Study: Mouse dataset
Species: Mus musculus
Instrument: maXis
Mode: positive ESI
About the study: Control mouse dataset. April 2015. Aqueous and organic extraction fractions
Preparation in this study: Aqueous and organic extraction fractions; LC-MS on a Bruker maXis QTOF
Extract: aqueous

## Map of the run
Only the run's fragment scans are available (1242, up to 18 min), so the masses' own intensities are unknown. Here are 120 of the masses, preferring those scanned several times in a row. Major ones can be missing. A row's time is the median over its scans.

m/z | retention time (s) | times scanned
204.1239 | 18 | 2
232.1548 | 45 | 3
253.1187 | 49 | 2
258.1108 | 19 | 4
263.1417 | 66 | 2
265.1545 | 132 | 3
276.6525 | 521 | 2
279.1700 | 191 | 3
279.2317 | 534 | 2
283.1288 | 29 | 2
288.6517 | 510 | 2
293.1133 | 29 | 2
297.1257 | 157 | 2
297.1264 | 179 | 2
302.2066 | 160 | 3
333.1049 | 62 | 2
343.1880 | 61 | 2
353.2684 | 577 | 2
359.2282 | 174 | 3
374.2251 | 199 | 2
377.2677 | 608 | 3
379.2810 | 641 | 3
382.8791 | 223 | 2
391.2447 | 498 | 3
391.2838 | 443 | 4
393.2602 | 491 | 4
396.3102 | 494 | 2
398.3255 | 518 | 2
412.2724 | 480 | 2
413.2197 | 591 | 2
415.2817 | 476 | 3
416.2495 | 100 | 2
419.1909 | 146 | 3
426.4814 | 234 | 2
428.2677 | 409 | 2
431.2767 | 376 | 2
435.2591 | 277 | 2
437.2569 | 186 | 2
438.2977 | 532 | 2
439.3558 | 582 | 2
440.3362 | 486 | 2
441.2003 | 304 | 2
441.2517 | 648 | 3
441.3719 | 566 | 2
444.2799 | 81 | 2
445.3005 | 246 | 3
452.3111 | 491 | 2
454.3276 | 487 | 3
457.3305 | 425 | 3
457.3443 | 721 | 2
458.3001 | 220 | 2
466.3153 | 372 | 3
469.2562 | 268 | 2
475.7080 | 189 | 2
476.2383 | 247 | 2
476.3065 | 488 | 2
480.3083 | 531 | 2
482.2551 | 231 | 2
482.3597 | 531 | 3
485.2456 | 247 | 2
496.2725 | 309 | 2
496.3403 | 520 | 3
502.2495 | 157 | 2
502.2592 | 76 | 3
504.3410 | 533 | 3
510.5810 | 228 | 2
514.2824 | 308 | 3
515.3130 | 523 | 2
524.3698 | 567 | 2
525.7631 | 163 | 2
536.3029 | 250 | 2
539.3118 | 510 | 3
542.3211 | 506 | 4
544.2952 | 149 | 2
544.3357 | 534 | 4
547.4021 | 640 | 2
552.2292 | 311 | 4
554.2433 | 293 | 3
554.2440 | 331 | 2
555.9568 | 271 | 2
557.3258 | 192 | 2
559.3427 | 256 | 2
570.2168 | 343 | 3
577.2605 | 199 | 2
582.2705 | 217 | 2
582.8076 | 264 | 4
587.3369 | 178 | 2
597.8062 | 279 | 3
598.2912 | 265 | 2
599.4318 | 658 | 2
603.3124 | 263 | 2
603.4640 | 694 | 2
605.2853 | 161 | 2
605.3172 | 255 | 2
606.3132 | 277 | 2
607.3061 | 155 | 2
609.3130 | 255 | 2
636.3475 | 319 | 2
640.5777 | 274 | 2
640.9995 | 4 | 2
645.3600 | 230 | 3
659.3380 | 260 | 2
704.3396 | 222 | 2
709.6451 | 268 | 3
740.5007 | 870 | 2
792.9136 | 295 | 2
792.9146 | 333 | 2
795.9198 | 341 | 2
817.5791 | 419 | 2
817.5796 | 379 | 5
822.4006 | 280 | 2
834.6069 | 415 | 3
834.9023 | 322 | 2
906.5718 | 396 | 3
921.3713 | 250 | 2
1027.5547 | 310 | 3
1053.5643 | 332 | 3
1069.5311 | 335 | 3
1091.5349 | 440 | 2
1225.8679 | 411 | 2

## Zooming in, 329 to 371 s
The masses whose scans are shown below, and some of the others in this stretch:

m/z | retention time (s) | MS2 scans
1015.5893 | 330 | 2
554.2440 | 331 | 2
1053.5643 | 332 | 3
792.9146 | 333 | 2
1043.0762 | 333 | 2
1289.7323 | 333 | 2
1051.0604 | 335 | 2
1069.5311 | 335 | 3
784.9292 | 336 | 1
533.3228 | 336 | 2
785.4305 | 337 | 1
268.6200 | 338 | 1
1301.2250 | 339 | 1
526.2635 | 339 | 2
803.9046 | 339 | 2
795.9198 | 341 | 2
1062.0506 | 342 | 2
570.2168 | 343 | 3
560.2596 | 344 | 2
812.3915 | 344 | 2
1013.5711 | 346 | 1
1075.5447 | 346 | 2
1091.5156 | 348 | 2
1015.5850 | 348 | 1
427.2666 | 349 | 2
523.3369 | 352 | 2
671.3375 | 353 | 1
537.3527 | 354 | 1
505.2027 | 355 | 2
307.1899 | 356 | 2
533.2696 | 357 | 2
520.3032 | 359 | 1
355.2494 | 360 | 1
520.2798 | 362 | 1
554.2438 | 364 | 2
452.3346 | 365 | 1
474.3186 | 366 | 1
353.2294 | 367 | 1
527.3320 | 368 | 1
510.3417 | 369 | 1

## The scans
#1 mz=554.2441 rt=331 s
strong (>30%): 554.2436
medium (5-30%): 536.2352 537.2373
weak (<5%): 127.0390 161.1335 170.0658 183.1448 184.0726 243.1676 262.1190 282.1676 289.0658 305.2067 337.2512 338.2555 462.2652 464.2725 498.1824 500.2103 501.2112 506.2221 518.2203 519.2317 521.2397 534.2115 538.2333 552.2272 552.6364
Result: Mass differences fit H2O to 536.2352, 2 H2O to 518.2203, 3 H2O to 500.2103. Candidate ion formulas, none certain: C27H42NO7P2+, score 0.86. The first would be C27H41NO7P2 as [M+H]+. Assuming C27H42NO7P2+: assigned ions: 536.2352 C27H40NO6P2+, 518.2203 C27H38NO5P2+, 506.2221 C26H38NO5P2+, 501.2112 C24H39O7P2+, 500.2103 C27H36NO4P2+, 498.1824 C23H34NO7P2+, 184.0726 C5H15NO4P+, 127.0390 C6H7O3+.

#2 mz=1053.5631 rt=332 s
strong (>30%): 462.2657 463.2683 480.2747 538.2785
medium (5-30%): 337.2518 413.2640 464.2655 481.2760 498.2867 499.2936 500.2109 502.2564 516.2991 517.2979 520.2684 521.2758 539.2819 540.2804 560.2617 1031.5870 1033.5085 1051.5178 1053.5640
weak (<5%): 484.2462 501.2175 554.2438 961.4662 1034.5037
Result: The ion is C52H90N2NaO14S2+. Estimated probability 1.00. Class: Steroids and steroid derivatives.

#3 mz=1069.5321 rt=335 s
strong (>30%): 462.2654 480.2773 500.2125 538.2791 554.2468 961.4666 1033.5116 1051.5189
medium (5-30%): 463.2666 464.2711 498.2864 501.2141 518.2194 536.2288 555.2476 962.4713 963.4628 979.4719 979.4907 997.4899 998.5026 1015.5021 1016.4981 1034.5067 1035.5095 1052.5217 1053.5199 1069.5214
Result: Tentative composition C52H90KN2O14S2+. This ion alone may not settle the call. Estimated probability 0.53.
Annotated peaks: 997.4899: C48H82KN2O13S2+ (loss of C4H8O); 998.5026: C49H85KNO13S2+ (loss of C3H5NO); 1016.4981: C52H83KNO12S2+ (loss of 2 H2O + NH3); 1034.5067: C52H85KNO13S2+ (loss of H2O + NH3); 1035.5095: C51H84KN2O13S2+; 1053.5199: C51H86KN2O14S2+ (loss of CH4)

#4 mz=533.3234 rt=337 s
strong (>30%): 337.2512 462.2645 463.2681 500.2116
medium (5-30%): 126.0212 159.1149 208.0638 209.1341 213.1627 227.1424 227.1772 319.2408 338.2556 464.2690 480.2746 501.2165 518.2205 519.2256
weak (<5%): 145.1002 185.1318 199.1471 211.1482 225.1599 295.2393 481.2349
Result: Level 3: C26H45NO7S | [M+NH4]+ | Taurocholic acid or isomer | CC(CCC(=O)NCCS(=O)(=O)O)C1CCC2C3C(O)CC4CC(O)CCC4(C)C3CC(O)C12C. (Lipids and lipid-like molecules > Steroids and steroid derivatives).
Annotated peaks: 126.0212: C2H8NO3S+; 145.1002: C11H13+; 159.1149: C12H15+; 185.1318: C14H17+; 199.1471: C15H19+; 208.0638: C7H14NO4S+; 209.1341: C13H21S+; 211.1482: C16H19+; 213.1627: C16H21+; 225.1599: C12H21N2O2+; 227.1424: C16H19O+; 227.1772: C17H23+; 295.2393: C17H31N2O2+; 462.2645: C26H40NO4S+; 480.2746: C26H42NO5S+ (loss of 2 H2O + NH3)

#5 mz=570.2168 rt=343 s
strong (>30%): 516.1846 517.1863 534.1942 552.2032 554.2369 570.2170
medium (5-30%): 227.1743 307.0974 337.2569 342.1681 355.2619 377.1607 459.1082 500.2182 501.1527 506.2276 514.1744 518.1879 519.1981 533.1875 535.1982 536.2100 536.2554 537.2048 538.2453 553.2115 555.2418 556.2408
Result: Mass differences fit H2O to 552.2032, 2 H2O to 534.1942, 3 H2O to 516.1846.

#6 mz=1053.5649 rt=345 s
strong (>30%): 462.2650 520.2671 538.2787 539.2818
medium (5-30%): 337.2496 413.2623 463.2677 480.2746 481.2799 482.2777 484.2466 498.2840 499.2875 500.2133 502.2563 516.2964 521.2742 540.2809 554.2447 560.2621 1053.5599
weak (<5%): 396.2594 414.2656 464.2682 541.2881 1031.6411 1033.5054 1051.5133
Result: Comes out with scan 4, and together they fit one molecule, C26H45NO7S, as [M+NH4]+ there and [2M+Na]+ here. So this ion is probably C52H90N2NaO14S2+.

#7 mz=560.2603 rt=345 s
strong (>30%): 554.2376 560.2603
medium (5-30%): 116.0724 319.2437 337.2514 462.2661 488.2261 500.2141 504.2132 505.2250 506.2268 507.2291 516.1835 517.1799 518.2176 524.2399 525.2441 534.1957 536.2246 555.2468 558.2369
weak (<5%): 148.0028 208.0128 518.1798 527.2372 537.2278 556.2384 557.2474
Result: Mass differences fit 2 H2O to 524.2399, 3 H2O to 506.2268.

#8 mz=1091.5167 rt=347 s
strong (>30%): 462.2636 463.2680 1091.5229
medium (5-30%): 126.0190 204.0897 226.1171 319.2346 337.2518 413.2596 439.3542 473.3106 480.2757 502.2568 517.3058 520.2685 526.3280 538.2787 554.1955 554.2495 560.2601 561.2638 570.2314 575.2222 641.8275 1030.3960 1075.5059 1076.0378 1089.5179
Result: Tentative composition C52H89KN2NaO14S2+. This ion alone may not settle the call. Estimated probability 0.72.
Annotated peaks: 126.0190: C5H4NO3+

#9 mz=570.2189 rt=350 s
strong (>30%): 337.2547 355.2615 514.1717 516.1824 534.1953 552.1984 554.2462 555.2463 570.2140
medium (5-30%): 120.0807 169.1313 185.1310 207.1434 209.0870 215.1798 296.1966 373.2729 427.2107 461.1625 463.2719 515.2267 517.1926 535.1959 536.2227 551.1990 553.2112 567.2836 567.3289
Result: Mass differences fit 2 H2O to 534.1953. Low-mass fragments fit 120.0807 C8H10N+. Often a marker: 120.0807 (phenylalanine immonium); isomers are possible.

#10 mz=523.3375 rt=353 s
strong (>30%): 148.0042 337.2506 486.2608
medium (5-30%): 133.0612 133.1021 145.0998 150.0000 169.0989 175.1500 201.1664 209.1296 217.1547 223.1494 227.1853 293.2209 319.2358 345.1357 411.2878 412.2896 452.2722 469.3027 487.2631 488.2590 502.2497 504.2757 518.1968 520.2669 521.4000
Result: The ion is C28H47N2O7+. This scan alone may not settle the call.

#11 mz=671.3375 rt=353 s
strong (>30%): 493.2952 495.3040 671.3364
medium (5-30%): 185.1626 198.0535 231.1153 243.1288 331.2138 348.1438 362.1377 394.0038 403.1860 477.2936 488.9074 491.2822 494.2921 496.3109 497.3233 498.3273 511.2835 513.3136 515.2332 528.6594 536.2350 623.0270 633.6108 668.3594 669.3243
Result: Tentative composition C35H52NaO11+. Estimated probability 0.54.
Annotated peaks: 403.1860: C24H28NaO4+; 477.2936: C29H42NaO4+ (loss of C6H10O7); 495.3040: C29H44NaO5+ (loss of C6H8O6); 513.3136: C29H46NaO6+ (loss of C6H6O5); 671.3364: C35H52NaO11+ (precursor)

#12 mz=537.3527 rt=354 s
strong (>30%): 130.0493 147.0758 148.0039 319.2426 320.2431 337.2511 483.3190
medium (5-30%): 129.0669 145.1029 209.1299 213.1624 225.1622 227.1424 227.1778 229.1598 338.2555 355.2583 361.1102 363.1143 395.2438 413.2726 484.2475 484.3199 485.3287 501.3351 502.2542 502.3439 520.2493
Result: Tentative: Gln-CA (C29H48N2O7, [M+H]+), CC(CCC(=O)NC(CCC(N)=O)C(=O)O)C1CCC2C3C(O)CC4CC(O)CCC4(C)C3CC(O)C12C, or a close isomer.
Annotated peaks: 129.0669: C5H9N2O2+; 130.0493: C5H8NO3+; 147.0758: C5H11N2O3+; 209.1299: C16H17+; 213.1624: C16H21+; 225.1622: C17H21+; 227.1424: C16H19O+; 227.1778: C17H23+; 229.1598: C16H21O+; 320.2431: C16H34NO5+; 483.3190: C29H43N2O4+ (loss of 3 H2O); 501.3351: C29H45N2O5+ (loss of 2 H2O)

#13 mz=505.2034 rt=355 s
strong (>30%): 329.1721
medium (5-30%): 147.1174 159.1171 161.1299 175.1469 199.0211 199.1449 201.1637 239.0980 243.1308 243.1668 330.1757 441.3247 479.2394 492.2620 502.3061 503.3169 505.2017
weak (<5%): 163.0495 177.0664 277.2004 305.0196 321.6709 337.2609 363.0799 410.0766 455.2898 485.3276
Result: Tentative composition C24H34NaO10+. Estimated probability 0.54.
Annotated peaks: 147.1174: C11H15+; 159.1171: C12H15+; 175.1469: C13H19+; 199.0211: C6H8NaO6+; 201.1637: C15H21+; 277.2004: C14H29O5+; 329.1721: C18H26NaO4+ (loss of C6H8O6); 505.2017: C24H34NaO10+ (precursor)

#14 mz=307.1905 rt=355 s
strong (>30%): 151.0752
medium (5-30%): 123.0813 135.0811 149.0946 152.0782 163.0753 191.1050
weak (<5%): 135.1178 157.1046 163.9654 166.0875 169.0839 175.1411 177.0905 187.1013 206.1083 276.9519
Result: Tentatively 5'-Carboxy-gamma-chromanol, Cc1c(O)cc2c(c1C)OC(C)(CCCC(C)C(=O)O)CC2 (C18H26O4, [M+H]+). Estimated probability 0.54.
Structure candidates for C18H26O4 [M+H]+, most likely first: 0.54 5'-Carboxy-gamma-chromanol, Cc1c(O)cc2c(c1C)OC(C)(CCCC(C)C(=O)O)CC2; 0.03 Cc1cc(O)c(C)c2c1OC(C)(CCCC(C)C(=O)O)CC2 (in silico); 0.43 other
Annotated peaks: 123.0813: C8H11O+ (loss of C10H16O3); 135.0811: C9H11O+ (loss of C9H16O3); 135.1178: C10H15+ (loss of C8H12O4); 149.0946: C10H13O+ (loss of C8H14O3); 151.0752: C9H11O2+ (loss of C9H16O2); 163.0753: C10H11O2+ (loss of C8H16O2); 191.1050: C12H15O2+ (loss of C6H12O2)

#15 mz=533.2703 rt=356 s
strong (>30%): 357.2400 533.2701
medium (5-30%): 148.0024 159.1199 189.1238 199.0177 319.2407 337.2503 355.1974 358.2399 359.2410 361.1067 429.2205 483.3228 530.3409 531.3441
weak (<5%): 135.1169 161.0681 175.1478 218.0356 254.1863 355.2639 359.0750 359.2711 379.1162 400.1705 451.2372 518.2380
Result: Tentative composition C27H42NaO9+. Estimated probability 0.80.
Annotated peaks: 135.1169: C10H15+; 175.1478: C13H19+; 189.1238: C11H18NaO+; 355.1974: C15H31O9+ (loss of C12H11Na); 355.2639: C24H35O2+ (loss of C3H7NaO7); 357.2400: C21H34NaO3+ (loss of C6H8O6); 429.2205: C23H34NaO6+ (loss of C4H8O3); 533.2701: C27H42NaO9+ (precursor)

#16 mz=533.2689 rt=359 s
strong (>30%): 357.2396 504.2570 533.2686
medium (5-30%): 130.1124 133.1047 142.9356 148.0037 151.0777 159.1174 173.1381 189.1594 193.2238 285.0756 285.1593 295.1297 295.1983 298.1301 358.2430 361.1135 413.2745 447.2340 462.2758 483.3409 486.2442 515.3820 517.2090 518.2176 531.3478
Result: Tentative composition C27H42NaO9+. This scan alone may not settle the call. Much of the strong signal is not assigned to this ion.

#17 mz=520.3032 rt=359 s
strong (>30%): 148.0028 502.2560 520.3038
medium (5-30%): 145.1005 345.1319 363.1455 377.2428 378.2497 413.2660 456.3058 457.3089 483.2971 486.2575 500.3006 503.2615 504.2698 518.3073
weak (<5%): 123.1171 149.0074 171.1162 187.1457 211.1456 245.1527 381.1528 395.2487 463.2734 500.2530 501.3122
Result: Low-mass fragments fit 123.1171 C9H15+.

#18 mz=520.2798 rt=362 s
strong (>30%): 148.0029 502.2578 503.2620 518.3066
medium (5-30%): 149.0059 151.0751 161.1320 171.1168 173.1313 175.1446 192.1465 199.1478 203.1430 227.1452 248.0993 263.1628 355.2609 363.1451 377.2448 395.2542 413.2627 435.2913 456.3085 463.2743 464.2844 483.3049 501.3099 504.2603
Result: Low-mass fragments fit 171.1168 C13H15+, 161.1320 C12H17+.

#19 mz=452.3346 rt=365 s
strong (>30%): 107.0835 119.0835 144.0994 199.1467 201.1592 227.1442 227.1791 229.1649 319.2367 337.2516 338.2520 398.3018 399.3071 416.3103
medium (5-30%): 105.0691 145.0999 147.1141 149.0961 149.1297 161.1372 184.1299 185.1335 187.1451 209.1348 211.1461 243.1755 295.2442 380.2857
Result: C26H46NO5+; most likely C26H45NO5 as [M+H]+. No structure assigned.

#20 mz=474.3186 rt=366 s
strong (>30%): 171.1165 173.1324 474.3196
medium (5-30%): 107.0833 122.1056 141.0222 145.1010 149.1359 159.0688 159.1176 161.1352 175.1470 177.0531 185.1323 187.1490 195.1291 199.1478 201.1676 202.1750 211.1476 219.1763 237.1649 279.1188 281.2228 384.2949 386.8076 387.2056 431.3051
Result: Appears at about the same time as scan 19, and together they fit one molecule, C26H45NO5, as [M+H]+ there and [M+Na]+ here. So this ion is probably C26H45NNaO5+.
Annotated peaks: 145.1010: C11H13+; 159.1176: C12H15+; 171.1165: C13H15+; 173.1324: C13H17+; 175.1470: C13H19+; 185.1323: C14H17+; 187.1490: C14H19+; 199.1478: C15H19+; 211.1476: C16H19+; 237.1649: C18H21+; 279.1188: C13H20NaO5+ (loss of C13H25N); 474.3196: C26H45NNaO5+ (precursor)

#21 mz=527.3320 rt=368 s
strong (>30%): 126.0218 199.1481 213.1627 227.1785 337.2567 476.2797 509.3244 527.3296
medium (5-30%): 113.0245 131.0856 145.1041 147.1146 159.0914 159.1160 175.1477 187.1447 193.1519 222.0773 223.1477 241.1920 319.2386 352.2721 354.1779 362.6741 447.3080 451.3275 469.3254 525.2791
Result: Mass differences fit H2O to 509.3244. Low-mass fragments fit 131.0856 C10H11+.

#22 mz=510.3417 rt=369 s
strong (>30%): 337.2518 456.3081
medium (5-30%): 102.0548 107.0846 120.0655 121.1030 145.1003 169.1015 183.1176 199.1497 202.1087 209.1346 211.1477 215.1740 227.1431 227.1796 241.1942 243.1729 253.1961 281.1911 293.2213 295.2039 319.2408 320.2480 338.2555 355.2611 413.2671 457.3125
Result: Tentative: Thr-CA (C28H47NO7, [M+H]+), CC(O)C(NC(=O)CCC(C)C1CCC2C3C(O)CC4CC(O)CCC4(C)C3CC(O)C12C)C(=O)O, or a close isomer.
Annotated peaks: 102.0548: C4H8NO2+; 107.0846: C8H11+; 120.0655: C4H10NO3+; 145.1003: C11H13+; 183.1176: C14H15+; 202.1087: C9H16NO4+; 211.1477: C16H19+; 227.1431: C16H19O+; 227.1796: C17H23+; 241.1942: C18H25+; 243.1729: C17H23O+; 456.3081: C28H42NO4+ (loss of 3 H2O)

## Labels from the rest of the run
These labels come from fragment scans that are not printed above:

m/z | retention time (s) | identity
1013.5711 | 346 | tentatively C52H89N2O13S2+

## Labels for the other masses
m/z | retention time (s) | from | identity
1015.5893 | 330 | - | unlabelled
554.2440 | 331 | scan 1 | unlabelled
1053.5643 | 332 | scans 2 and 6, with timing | probably [2M+Na]+ of the molecule that gives 533.3228 (tentatively Taurocholic acid or an isomer)
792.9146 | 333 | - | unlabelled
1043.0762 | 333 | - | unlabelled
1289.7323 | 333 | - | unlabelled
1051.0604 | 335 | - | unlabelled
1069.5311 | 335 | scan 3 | tentatively C52H90KN2O14S2+
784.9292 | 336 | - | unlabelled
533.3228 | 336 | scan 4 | tentatively Taurocholic acid or an isomer, C26H45NO7S [M+NH4]+
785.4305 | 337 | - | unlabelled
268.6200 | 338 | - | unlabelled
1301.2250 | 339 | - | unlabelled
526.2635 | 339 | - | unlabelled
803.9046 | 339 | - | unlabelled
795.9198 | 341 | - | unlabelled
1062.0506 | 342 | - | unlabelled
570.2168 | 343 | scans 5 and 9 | unlabelled
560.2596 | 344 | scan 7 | unlabelled
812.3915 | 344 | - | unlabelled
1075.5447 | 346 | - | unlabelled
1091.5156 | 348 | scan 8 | tentatively C52H89KN2NaO14S2+
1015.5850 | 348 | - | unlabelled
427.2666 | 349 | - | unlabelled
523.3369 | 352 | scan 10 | probably C28H47N2O7+
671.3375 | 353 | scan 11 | tentatively C35H52NaO11+
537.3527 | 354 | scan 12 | tentatively Gln-CA or an isomer, C29H48N2O7 [M+H]+
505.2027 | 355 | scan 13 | tentatively C24H34NaO10+
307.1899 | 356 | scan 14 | tentatively 5'-Carboxy-gamma-chromanol, C18H26O4 [M+H]+
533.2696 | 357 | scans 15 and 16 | tentatively C27H42NaO9+
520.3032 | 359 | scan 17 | unlabelled
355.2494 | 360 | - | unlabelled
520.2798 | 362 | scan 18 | unlabelled
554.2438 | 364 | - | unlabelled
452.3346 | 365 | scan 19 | probably C26H45NO5 [M+H]+
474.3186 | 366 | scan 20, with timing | probably [M+Na]+ of the molecule that gives 452.3346 (C26H45NO5)
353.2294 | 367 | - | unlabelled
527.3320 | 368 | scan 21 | unlabelled
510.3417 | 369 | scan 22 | tentatively Thr-CA or an isomer, C28H47NO7 [M+H]+

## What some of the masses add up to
- At 336 s, 2 masses probably come from one molecule, tentatively Taurocholic acid or an isomer (C26H45NO7S): 533.3228 [M+NH4]+ and 1053.5643 [2M+Na]+.
- At 365 s, 2 masses probably come from one molecule, C26H45NO5: 452.3346 [M+H]+ and 474.3186 [M+Na]+.